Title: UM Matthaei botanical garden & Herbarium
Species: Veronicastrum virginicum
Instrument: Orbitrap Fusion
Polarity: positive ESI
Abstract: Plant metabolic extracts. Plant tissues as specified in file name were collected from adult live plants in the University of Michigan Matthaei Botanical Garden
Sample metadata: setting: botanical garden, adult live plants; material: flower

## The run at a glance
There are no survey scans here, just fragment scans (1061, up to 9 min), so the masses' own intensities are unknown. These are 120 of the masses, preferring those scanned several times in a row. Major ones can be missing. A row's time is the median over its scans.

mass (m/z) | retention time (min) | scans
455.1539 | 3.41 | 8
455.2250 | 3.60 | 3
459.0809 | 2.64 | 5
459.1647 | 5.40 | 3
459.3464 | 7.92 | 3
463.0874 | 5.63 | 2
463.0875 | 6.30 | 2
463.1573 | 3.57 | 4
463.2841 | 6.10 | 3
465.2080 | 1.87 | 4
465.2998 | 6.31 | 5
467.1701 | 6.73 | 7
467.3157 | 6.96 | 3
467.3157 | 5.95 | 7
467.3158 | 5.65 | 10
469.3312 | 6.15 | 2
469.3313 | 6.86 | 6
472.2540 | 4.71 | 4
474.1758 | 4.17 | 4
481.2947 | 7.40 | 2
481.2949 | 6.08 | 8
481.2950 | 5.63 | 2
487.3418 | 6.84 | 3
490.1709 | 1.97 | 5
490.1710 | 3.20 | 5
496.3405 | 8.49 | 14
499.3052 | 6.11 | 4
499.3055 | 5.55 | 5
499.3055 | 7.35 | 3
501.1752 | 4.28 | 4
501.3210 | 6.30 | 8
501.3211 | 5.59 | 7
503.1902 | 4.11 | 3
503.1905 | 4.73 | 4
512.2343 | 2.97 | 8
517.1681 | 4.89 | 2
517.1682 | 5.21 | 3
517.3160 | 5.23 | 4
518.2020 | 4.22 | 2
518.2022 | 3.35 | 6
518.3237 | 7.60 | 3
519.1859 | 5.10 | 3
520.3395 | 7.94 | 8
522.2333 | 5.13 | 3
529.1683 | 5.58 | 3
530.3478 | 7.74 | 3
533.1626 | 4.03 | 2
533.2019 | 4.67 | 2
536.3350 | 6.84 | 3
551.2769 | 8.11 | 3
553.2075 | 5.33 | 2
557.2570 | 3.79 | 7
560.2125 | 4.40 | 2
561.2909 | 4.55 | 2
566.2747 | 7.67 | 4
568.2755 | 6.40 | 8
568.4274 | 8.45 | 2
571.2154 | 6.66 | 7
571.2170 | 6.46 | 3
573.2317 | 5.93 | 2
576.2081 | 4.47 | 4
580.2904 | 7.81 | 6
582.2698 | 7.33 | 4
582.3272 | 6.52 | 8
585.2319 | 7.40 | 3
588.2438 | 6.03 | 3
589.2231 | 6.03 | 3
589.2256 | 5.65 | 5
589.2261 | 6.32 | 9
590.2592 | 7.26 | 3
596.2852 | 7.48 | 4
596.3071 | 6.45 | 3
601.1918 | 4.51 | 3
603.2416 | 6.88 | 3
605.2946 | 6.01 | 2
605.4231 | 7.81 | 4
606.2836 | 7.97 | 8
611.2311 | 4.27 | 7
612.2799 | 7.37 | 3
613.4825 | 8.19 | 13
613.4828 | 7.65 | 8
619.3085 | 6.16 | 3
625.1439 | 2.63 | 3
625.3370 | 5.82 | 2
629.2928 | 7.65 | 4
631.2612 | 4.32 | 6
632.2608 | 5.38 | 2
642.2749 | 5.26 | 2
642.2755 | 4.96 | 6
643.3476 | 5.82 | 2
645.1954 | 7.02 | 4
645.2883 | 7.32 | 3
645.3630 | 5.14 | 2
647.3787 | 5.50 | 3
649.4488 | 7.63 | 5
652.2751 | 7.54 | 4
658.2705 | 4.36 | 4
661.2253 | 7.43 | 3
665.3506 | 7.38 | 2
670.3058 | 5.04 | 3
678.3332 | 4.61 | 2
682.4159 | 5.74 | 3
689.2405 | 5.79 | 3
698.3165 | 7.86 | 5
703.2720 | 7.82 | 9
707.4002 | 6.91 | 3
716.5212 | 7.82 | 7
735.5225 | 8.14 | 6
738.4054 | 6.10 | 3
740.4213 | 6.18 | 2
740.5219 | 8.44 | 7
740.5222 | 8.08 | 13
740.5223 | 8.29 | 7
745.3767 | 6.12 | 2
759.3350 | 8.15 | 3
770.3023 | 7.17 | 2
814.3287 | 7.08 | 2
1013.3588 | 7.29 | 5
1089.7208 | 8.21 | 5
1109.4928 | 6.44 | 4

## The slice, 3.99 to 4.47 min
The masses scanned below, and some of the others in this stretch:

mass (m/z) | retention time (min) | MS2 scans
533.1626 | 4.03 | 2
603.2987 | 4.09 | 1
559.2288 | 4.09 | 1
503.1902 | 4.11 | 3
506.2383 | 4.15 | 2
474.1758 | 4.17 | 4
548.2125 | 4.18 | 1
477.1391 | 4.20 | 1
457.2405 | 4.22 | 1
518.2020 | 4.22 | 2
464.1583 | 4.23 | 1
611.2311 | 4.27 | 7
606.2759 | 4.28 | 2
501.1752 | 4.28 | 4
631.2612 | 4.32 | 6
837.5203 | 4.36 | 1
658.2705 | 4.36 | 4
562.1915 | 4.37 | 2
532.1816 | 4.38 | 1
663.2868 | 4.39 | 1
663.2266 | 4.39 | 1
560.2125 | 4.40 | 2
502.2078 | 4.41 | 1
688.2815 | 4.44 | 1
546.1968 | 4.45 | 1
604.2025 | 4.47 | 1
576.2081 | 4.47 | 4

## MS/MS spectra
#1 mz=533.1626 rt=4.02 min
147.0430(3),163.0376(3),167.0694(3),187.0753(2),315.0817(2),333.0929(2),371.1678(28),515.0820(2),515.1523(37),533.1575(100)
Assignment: Losses from the precursor: H2O to 515.1523.

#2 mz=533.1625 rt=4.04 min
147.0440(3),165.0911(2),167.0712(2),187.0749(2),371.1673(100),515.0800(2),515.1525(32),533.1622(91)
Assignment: Losses from the precursor: H2O to 515.1525. Candidate ion formulas, none certain: C24H30NaO12+ 0.88. Top candidate: [M+Na]+ of C24H30O12.

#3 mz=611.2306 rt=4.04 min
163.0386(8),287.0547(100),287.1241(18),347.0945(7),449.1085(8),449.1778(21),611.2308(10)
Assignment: Best ion formula, uncertain: C27H40NaO14+. This ion alone may not settle the call. (p = 0.61).
Peak formulas, by exact mass:
  m/z 163.0386 C9H7O3+
  m/z 347.0945 C12H20NaO10+
  m/z 449.1085 C19H22NaO11+
  m/z 449.1778 C21H30NaO9+
  m/z 611.2308 C27H40NaO14+ (precursor)

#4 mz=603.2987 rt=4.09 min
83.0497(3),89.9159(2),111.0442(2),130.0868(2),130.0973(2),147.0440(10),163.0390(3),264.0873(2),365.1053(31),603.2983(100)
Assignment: Best ion formula, uncertain: C27H48NaO13+. (p = 0.77).
Peak formulas, by exact mass:
  m/z 83.0497 C5H7O+
  m/z 111.0442 C6H7O2+
  m/z 147.0440 C9H7O2+
  m/z 163.0390 C9H7O3+
  m/z 365.1053 C12H22NaO11+
  m/z 603.2983 C27H48NaO13+ (precursor)

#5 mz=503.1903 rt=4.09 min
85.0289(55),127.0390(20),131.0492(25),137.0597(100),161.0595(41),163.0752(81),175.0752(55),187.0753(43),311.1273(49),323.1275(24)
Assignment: The ion is C26H31O10+. (p = 0.99).
Peak formulas, by exact mass:
  m/z 85.0289 C4H5O2+
  m/z 127.0390 C6H7O3+
  m/z 137.0597 C8H9O2+
  m/z 161.0595 C10H9O2+
  m/z 163.0752 C10H11O2+
  m/z 175.0752 C11H11O2+
  m/z 187.0753 C12H11O2+
  m/z 311.1273 C19H19O4+
  m/z 323.1275 C20H19O4+

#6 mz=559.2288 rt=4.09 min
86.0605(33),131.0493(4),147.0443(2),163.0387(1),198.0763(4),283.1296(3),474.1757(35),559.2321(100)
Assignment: C28H35N2O10+; most likely C28H34N2O10 as [M+H]+. No structure assigned. A better scan would help confirm this. (p = 0.75).
Ranked candidates for C28H34N2O10 [M+H]+:
  0.12 CNCCc1c[nH]c2ccc(OC3OC(COC(=O)C=Cc4cc(OC)c(O)c(OC)c4)C(O)C(O)C3O)cc12 (in silico)
  0.88 none of these
Peak formulas, by exact mass:
  m/z 86.0605 C4H8NO+
  m/z 147.0443 C9H7O2+
  m/z 198.0763 C9H12NO4+
  m/z 283.1296 C13H19N2O5+
  m/z 474.1757 C24H28NO9+ (C4H7NO lost)
  m/z 559.2321 C28H35N2O10+ (precursor)

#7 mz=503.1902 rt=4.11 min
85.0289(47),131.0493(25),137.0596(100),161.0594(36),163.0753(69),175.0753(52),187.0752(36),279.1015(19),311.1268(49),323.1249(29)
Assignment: The ion is C26H31O10+. (p = 1.00).
Peak formulas, by exact mass:
  m/z 85.0289 C4H5O2+
  m/z 137.0596 C8H9O2+
  m/z 161.0594 C10H9O2+
  m/z 163.0753 C10H11O2+
  m/z 175.0753 C11H11O2+
  m/z 187.0752 C12H11O2+
  m/z 279.1015 C18H15O3+
  m/z 311.1268 C19H19O4+

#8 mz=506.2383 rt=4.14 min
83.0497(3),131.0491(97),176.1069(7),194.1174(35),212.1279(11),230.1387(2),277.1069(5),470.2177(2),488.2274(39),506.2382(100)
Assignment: Best ion formula, uncertain: C26H36NO9+. (p = 0.81).
Peak formulas, by exact mass:
  m/z 176.1069 C11H14NO+
  m/z 194.1174 C11H16NO2+
  m/z 212.1279 C11H18NO3+
  m/z 277.1069 C15H17O5+
  m/z 488.2274 C26H34NO8+ (H2O lost)
  m/z 506.2382 C26H36NO9+ (precursor)

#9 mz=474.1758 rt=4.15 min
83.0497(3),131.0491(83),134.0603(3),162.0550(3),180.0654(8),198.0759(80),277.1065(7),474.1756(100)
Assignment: The ion is C24H28NO9+. (p = 0.98).
Peak formulas, by exact mass:
  m/z 180.0654 C9H10NO3+
  m/z 198.0759 C9H12NO4+
  m/z 277.1065 C15H17O5+
  m/z 474.1756 C24H28NO9+ (precursor)

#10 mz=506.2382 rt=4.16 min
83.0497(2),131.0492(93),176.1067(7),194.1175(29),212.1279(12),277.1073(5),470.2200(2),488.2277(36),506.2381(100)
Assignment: Best ion formula, uncertain: C26H36NO9+. (p = 0.81).
Peak formulas, by exact mass:
  m/z 176.1067 C11H14NO+
  m/z 194.1175 C11H16NO2+
  m/z 212.1279 C11H18NO3+
  m/z 277.1073 C15H17O5+
  m/z 488.2277 C26H34NO8+ (H2O lost)
  m/z 506.2381 C26H36NO9+ (precursor)

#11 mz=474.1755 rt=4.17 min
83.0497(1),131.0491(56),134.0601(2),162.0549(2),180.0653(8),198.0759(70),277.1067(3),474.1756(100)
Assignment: The ion is C24H28NO9+. (p = 0.98).
Peak formulas, by exact mass:
  m/z 180.0653 C9H10NO3+
  m/z 198.0759 C9H12NO4+
  m/z 277.1067 C15H17O5+
  m/z 474.1756 C24H28NO9+ (precursor)

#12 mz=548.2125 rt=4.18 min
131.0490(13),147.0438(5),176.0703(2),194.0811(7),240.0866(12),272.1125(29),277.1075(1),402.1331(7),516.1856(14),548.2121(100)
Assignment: Losses from the precursor: CH4O to 516.1856. Candidate ion formulas, none certain: C27H34NO11+ 0.76. Assuming C27H34NO11+: peaks explained: 516.1856 C26H30NO10+, 402.1331 C24H20NO5+, 272.1125 C12H18NO6+, 240.0866 C11H14NO5+, 194.0811 C10H12NO3+, 176.0703 C10H10NO2+, 147.0438 C9H7O2+.

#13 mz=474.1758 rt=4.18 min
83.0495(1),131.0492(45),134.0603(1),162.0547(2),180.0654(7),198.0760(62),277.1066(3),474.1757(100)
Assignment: The ion is C24H28NO9+. (p = 0.98).
Peak formulas, by exact mass:
  m/z 180.0654 C9H10NO3+
  m/z 198.0760 C9H12NO4+
  m/z 277.1066 C15H17O5+
  m/z 474.1757 C24H28NO9+ (precursor)

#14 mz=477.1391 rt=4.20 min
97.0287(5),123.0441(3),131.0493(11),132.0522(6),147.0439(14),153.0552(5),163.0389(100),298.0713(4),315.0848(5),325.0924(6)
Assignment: The ion is C23H25O11+. (p = 1.00).
Peak formulas, by exact mass:
  m/z 97.0287 C5H5O2+
  m/z 147.0439 C9H7O2+
  m/z 153.0552 C8H9O3+
  m/z 163.0389 C9H7O3+
  m/z 325.0924 C15H17O8+

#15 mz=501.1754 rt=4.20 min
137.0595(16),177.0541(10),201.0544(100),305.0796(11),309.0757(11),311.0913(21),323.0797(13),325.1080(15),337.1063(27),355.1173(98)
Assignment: The ion is C26H29O10+. (p = 0.96).
Peak formulas, by exact mass:
  m/z 137.0595 C8H9O2+
  m/z 177.0541 C10H9O3+
  m/z 201.0544 C12H9O3+
  m/z 309.0757 C18H13O5+
  m/z 311.0913 C18H15O5+
  m/z 325.1080 C19H17O5+
  m/z 337.1063 C20H17O5+
  m/z 355.1173 C20H19O6+

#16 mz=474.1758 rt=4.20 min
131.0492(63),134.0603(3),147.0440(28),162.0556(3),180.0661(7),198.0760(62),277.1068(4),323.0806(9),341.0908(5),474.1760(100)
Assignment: The ion is C24H28NO9+. (p = 0.98).
Peak formulas, by exact mass:
  m/z 134.0603 C8H8NO+
  m/z 147.0440 C9H7O2+
  m/z 162.0556 C9H8NO2+
  m/z 180.0661 C9H10NO3+
  m/z 198.0760 C9H12NO4+
  m/z 277.1068 C15H17O5+
  m/z 323.0806 C18H13NO5+•
  m/z 474.1760 C24H28NO9+ (precursor)

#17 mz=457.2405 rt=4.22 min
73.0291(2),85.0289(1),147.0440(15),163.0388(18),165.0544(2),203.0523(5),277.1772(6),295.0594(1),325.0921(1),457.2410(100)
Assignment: Best ion formula, uncertain: C21H38NaO9+. A better scan would help confirm this. (p = 0.89).
Peak formulas, by exact mass:
  m/z 73.0291 C3H5O2+
  m/z 85.0289 C4H5O2+
  m/z 147.0440 C9H7O2+
  m/z 163.0388 C9H7O3+
  m/z 165.0544 C9H9O3+
  m/z 203.0523 C6H12NaO6+
  m/z 277.1772 C15H26NaO3+
  m/z 457.2410 C21H38NaO9+ (precursor)

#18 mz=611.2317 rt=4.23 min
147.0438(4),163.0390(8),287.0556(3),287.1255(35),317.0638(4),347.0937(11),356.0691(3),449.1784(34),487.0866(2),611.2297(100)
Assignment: C27H40NaO14+; most likely C27H40O14 as [M+Na]+. No structure assigned. (p = 0.97).
Peak formulas, by exact mass:
  m/z 147.0438 C9H7O2+
  m/z 163.0390 C9H7O3+
  m/z 287.0556 C15H11O6+
  m/z 287.1255 C15H20NaO4+
  m/z 317.0638 C14H14NaO7+
  m/z 449.1784 C21H30NaO9+
  m/z 611.2297 C27H40NaO14+ (precursor)

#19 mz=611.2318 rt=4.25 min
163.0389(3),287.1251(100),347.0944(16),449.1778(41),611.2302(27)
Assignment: C27H40NaO14+; most likely C27H40O14 as [M+Na]+. No structure assigned. (p = 0.98).
Peak formulas, by exact mass:
  m/z 287.1251 C15H20NaO4+
  m/z 347.0944 C12H20NaO10+
  m/z 449.1778 C21H30NaO9+
  m/z 611.2302 C27H40NaO14+ (precursor)

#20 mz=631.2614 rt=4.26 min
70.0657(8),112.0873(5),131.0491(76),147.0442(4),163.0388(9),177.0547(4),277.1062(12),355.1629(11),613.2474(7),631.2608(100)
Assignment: Best ion formula, uncertain: C30H39N4O11+. (p = 0.64).
Peak formulas, by exact mass:
  m/z 70.0657 C4H8N+
  m/z 112.0873 C5H10N3+
  m/z 147.0442 C9H7O2+
  m/z 163.0388 C9H7O3+
  m/z 177.0547 C10H9O3+
  m/z 355.1629 C15H23N4O6+
  m/z 631.2608 C30H39N4O11+ (precursor)

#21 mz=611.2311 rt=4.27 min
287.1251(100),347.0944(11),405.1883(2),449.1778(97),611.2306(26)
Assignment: C27H40NaO14+; most likely C27H40O14 as [M+Na]+. No structure assigned. (p = 0.98).
Peak formulas, by exact mass:
  m/z 287.1251 C15H20NaO4+
  m/z 347.0944 C12H20NaO10+
  m/z 449.1778 C21H30NaO9+
  m/z 611.2306 C27H40NaO14+ (precursor)

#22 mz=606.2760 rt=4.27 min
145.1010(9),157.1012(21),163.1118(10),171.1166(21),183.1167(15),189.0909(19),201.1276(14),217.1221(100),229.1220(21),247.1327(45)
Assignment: Comes out with scan 18, and together they fit one molecule, C27H40O14, as [M+Na]+ there and [M+NH4]+ here. That would make the ion C27H44NO14+.
Peak formulas, by exact mass:
  m/z 145.1010 C11H13+
  m/z 157.1012 C12H13+
  m/z 163.1118 C11H15O+
  m/z 171.1166 C13H15+
  m/z 183.1167 C14H15+
  m/z 189.0909 C12H13O2+
  m/z 201.1276 C14H17O+
  m/z 217.1221 C14H17O2+
  m/z 229.1220 C15H17O2+
  m/z 247.1327 C15H19O3+

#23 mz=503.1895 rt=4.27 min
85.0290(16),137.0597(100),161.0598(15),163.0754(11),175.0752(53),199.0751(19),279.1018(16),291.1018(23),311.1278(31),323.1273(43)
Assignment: The ion is C26H31O10+. (p = 1.00).
Peak formulas, by exact mass:
  m/z 85.0290 C4H5O2+
  m/z 137.0597 C8H9O2+
  m/z 161.0598 C10H9O2+
  m/z 163.0754 C10H11O2+
  m/z 175.0752 C11H11O2+
  m/z 199.0751 C13H11O2+
  m/z 279.1018 C18H15O3+
  m/z 291.1018 C19H15O3+
  m/z 311.1278 C19H19O4+
  m/z 323.1273 C20H19O4+

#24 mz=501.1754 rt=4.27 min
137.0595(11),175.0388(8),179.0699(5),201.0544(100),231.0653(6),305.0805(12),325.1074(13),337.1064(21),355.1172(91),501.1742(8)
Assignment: The ion is C26H29O10+. (p = 0.96).
Peak formulas, by exact mass:
  m/z 137.0595 C8H9O2+
  m/z 175.0388 C10H7O3+
  m/z 179.0699 C10H11O3+
  m/z 201.0544 C12H9O3+
  m/z 231.0653 C13H11O4+
  m/z 305.0805 C19H13O4+
  m/z 325.1074 C19H17O5+
  m/z 337.1064 C20H17O5+
  m/z 355.1172 C20H19O6+
  m/z 501.1742 C26H29O10+ (precursor)

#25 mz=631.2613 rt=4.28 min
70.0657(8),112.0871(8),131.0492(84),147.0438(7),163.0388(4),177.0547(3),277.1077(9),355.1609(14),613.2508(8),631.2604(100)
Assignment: Best ion formula, uncertain: C30H39N4O11+. (p = 0.64).
Peak formulas, by exact mass:
  m/z 70.0657 C4H8N+
  m/z 112.0871 C5H10N3+
  m/z 147.0438 C9H7O2+
  m/z 163.0388 C9H7O3+
  m/z 613.2508 C30H37N4O10+ (H2O lost)
  m/z 631.2604 C30H39N4O11+ (precursor)

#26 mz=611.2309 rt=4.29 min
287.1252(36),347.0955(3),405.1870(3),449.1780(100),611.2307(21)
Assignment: C27H40NaO14+; most likely C27H40O14 as [M+Na]+. No structure assigned. (p = 0.98).
Peak formulas, by exact mass:
  m/z 287.1252 C15H20NaO4+
  m/z 449.1780 C21H30NaO9+
  m/z 611.2307 C27H40NaO14+ (precursor)

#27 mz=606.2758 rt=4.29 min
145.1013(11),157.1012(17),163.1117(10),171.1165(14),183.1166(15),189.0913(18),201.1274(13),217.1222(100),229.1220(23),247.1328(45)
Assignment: Elutes with scan 18, and together they fit one molecule, C27H40O14, as [M+Na]+ there and [M+NH4]+ here. So this ion is probably C27H44NO14+.
Peak formulas, by exact mass:
  m/z 145.1013 C11H13+
  m/z 157.1012 C12H13+
  m/z 163.1117 C11H15O+
  m/z 171.1165 C13H15+
  m/z 183.1166 C14H15+
  m/z 189.0913 C12H13O2+
  m/z 201.1274 C14H17O+
  m/z 217.1222 C14H17O2+
  m/z 229.1220 C15H17O2+
  m/z 247.1328 C15H19O3+

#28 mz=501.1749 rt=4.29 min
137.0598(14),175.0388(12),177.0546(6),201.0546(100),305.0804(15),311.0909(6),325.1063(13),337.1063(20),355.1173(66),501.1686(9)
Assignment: The ion is C26H29O10+. (p = 0.96).
Peak formulas, by exact mass:
  m/z 137.0598 C8H9O2+
  m/z 175.0388 C10H7O3+
  m/z 177.0546 C10H9O3+
  m/z 201.0546 C12H9O3+
  m/z 305.0804 C19H13O4+
  m/z 311.0909 C18H15O5+
  m/z 325.1063 C19H17O5+
  m/z 337.1063 C20H17O5+
  m/z 355.1173 C20H19O6+

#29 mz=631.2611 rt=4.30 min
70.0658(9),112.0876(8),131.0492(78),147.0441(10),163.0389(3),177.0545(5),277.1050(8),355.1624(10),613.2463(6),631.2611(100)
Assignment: Best ion formula, uncertain: C30H39N4O11+. (p = 0.64).
Peak formulas, by exact mass:
  m/z 70.0658 C4H8N+
  m/z 112.0876 C5H10N3+
  m/z 147.0441 C9H7O2+
  m/z 163.0389 C9H7O3+
  m/z 177.0545 C10H9O3+
  m/z 277.1050 C10H17N2O7+
  m/z 631.2611 C30H39N4O11+ (precursor)

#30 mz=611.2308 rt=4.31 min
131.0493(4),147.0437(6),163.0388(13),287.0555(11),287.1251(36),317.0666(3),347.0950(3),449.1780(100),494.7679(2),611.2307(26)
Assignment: C27H40NaO14+; most likely C27H40O14 as [M+Na]+. No structure assigned. (p = 0.97).
Peak formulas, by exact mass:
  m/z 147.0437 C9H7O2+
  m/z 163.0388 C9H7O3+
  m/z 287.0555 C15H11O6+
  m/z 287.1251 C15H20NaO4+
  m/z 449.1780 C21H30NaO9+
  m/z 611.2307 C27H40NaO14+ (precursor)

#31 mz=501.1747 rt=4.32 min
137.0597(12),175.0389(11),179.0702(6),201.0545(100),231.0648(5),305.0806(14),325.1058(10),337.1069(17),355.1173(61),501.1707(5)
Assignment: The ion is C26H29O10+. (p = 0.96).
Peak formulas, by exact mass:
  m/z 137.0597 C8H9O2+
  m/z 175.0389 C10H7O3+
  m/z 179.0702 C10H11O3+
  m/z 201.0545 C12H9O3+
  m/z 231.0648 C13H11O4+
  m/z 305.0806 C19H13O4+
  m/z 337.1069 C20H17O5+
  m/z 355.1173 C20H19O6+
  m/z 501.1707 C26H29O10+ (precursor)

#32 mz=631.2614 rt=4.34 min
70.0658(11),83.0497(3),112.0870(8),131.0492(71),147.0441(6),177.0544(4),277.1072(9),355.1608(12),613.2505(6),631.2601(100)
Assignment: Best ion formula, uncertain: C30H39N4O11+. (p = 0.64).
Peak formulas, by exact mass:
  m/z 70.0658 C4H8N+
  m/z 83.0497 C5H7O+
  m/z 112.0870 C5H10N3+
  m/z 147.0441 C9H7O2+
  m/z 177.0544 C10H9O3+
  m/z 277.1072 C15H17O5+
  m/z 613.2505 C30H37N4O10+ (H2O lost)
  m/z 631.2601 C30H39N4O11+ (precursor)

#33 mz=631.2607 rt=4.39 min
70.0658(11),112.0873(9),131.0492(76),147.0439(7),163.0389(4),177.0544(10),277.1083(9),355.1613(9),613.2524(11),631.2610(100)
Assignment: Best ion formula, uncertain: C30H39N4O11+. (p = 0.64).
Peak formulas, by exact mass:
  m/z 70.0658 C4H8N+
  m/z 112.0873 C5H10N3+
  m/z 147.0439 C9H7O2+
  m/z 163.0389 C9H7O3+
  m/z 177.0544 C10H9O3+
  m/z 613.2524 C30H37N4O10+ (H2O lost)
  m/z 631.2610 C30H39N4O11+ (precursor)

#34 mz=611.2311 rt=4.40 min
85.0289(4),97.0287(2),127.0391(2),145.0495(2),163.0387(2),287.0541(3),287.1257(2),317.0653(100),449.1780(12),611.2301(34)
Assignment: C27H40NaO14+; most likely C27H40O14 as [M+Na]+. No structure assigned. A better scan would help confirm this. (p = 0.88).
Peak formulas, by exact mass:
  m/z 85.0289 C4H5O2+
  m/z 449.1780 C21H30NaO9+
  m/z 611.2301 C27H40NaO14+ (precursor)

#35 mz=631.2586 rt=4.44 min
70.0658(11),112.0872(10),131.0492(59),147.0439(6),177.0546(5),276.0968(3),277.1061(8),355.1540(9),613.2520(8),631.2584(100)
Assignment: Best ion formula, uncertain: C30H39N4O11+. (p = 0.64).
Peak formulas, by exact mass:
  m/z 70.0658 C4H8N+
  m/z 112.0872 C5H10N3+
  m/z 147.0439 C9H7O2+
  m/z 177.0546 C10H9O3+
  m/z 277.1061 C13H15N3O4+•
  m/z 355.1540 C21H23O5+
  m/z 613.2520 C30H37N4O10+ (H2O lost)
  m/z 631.2584 C30H39N4O11+ (precursor)

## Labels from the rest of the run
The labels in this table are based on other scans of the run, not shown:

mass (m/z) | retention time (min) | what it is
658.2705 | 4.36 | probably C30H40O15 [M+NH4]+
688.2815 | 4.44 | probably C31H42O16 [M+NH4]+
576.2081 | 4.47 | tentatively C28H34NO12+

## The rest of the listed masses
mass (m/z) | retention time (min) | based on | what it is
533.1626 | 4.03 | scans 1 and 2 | unassigned
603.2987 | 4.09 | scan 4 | tentatively C27H48NaO13+
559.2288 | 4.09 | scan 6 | probably C28H34N2O10 [M+H]+
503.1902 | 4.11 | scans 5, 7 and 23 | C26H31O10+
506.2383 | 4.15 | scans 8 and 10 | tentatively C26H36NO9+
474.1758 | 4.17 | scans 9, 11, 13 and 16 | C24H28NO9+
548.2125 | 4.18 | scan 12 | unassigned
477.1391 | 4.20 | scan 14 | C23H25O11+
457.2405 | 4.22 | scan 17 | tentatively C21H38NaO9+
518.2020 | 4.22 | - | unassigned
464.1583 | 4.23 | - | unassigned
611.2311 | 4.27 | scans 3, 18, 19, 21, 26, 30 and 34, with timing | probably [M+Na]+ of the molecule that gives 606.2759 (C27H40O14)
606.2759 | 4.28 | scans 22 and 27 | probably C27H40O14 [M+NH4]+
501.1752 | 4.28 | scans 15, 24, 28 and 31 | C26H29O10+
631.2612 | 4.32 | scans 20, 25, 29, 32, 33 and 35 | tentatively C30H39N4O11+
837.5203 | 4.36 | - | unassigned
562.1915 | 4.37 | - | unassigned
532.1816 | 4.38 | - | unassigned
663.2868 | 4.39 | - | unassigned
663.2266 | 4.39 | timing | probably [M+Na]+ of the molecule that gives 658.2705 (C30H40O15)
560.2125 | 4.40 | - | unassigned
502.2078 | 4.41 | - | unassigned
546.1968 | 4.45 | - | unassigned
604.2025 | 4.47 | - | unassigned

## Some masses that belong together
- At 4.28 min, 2 masses probably come from one molecule, C27H40O14: 606.2759 [M+NH4]+ and 611.2311 [M+Na]+.
- At 4.36 min, 2 masses probably come from one molecule, C30H40O15: 658.2705 [M+NH4]+ and 663.2266 [M+Na]+.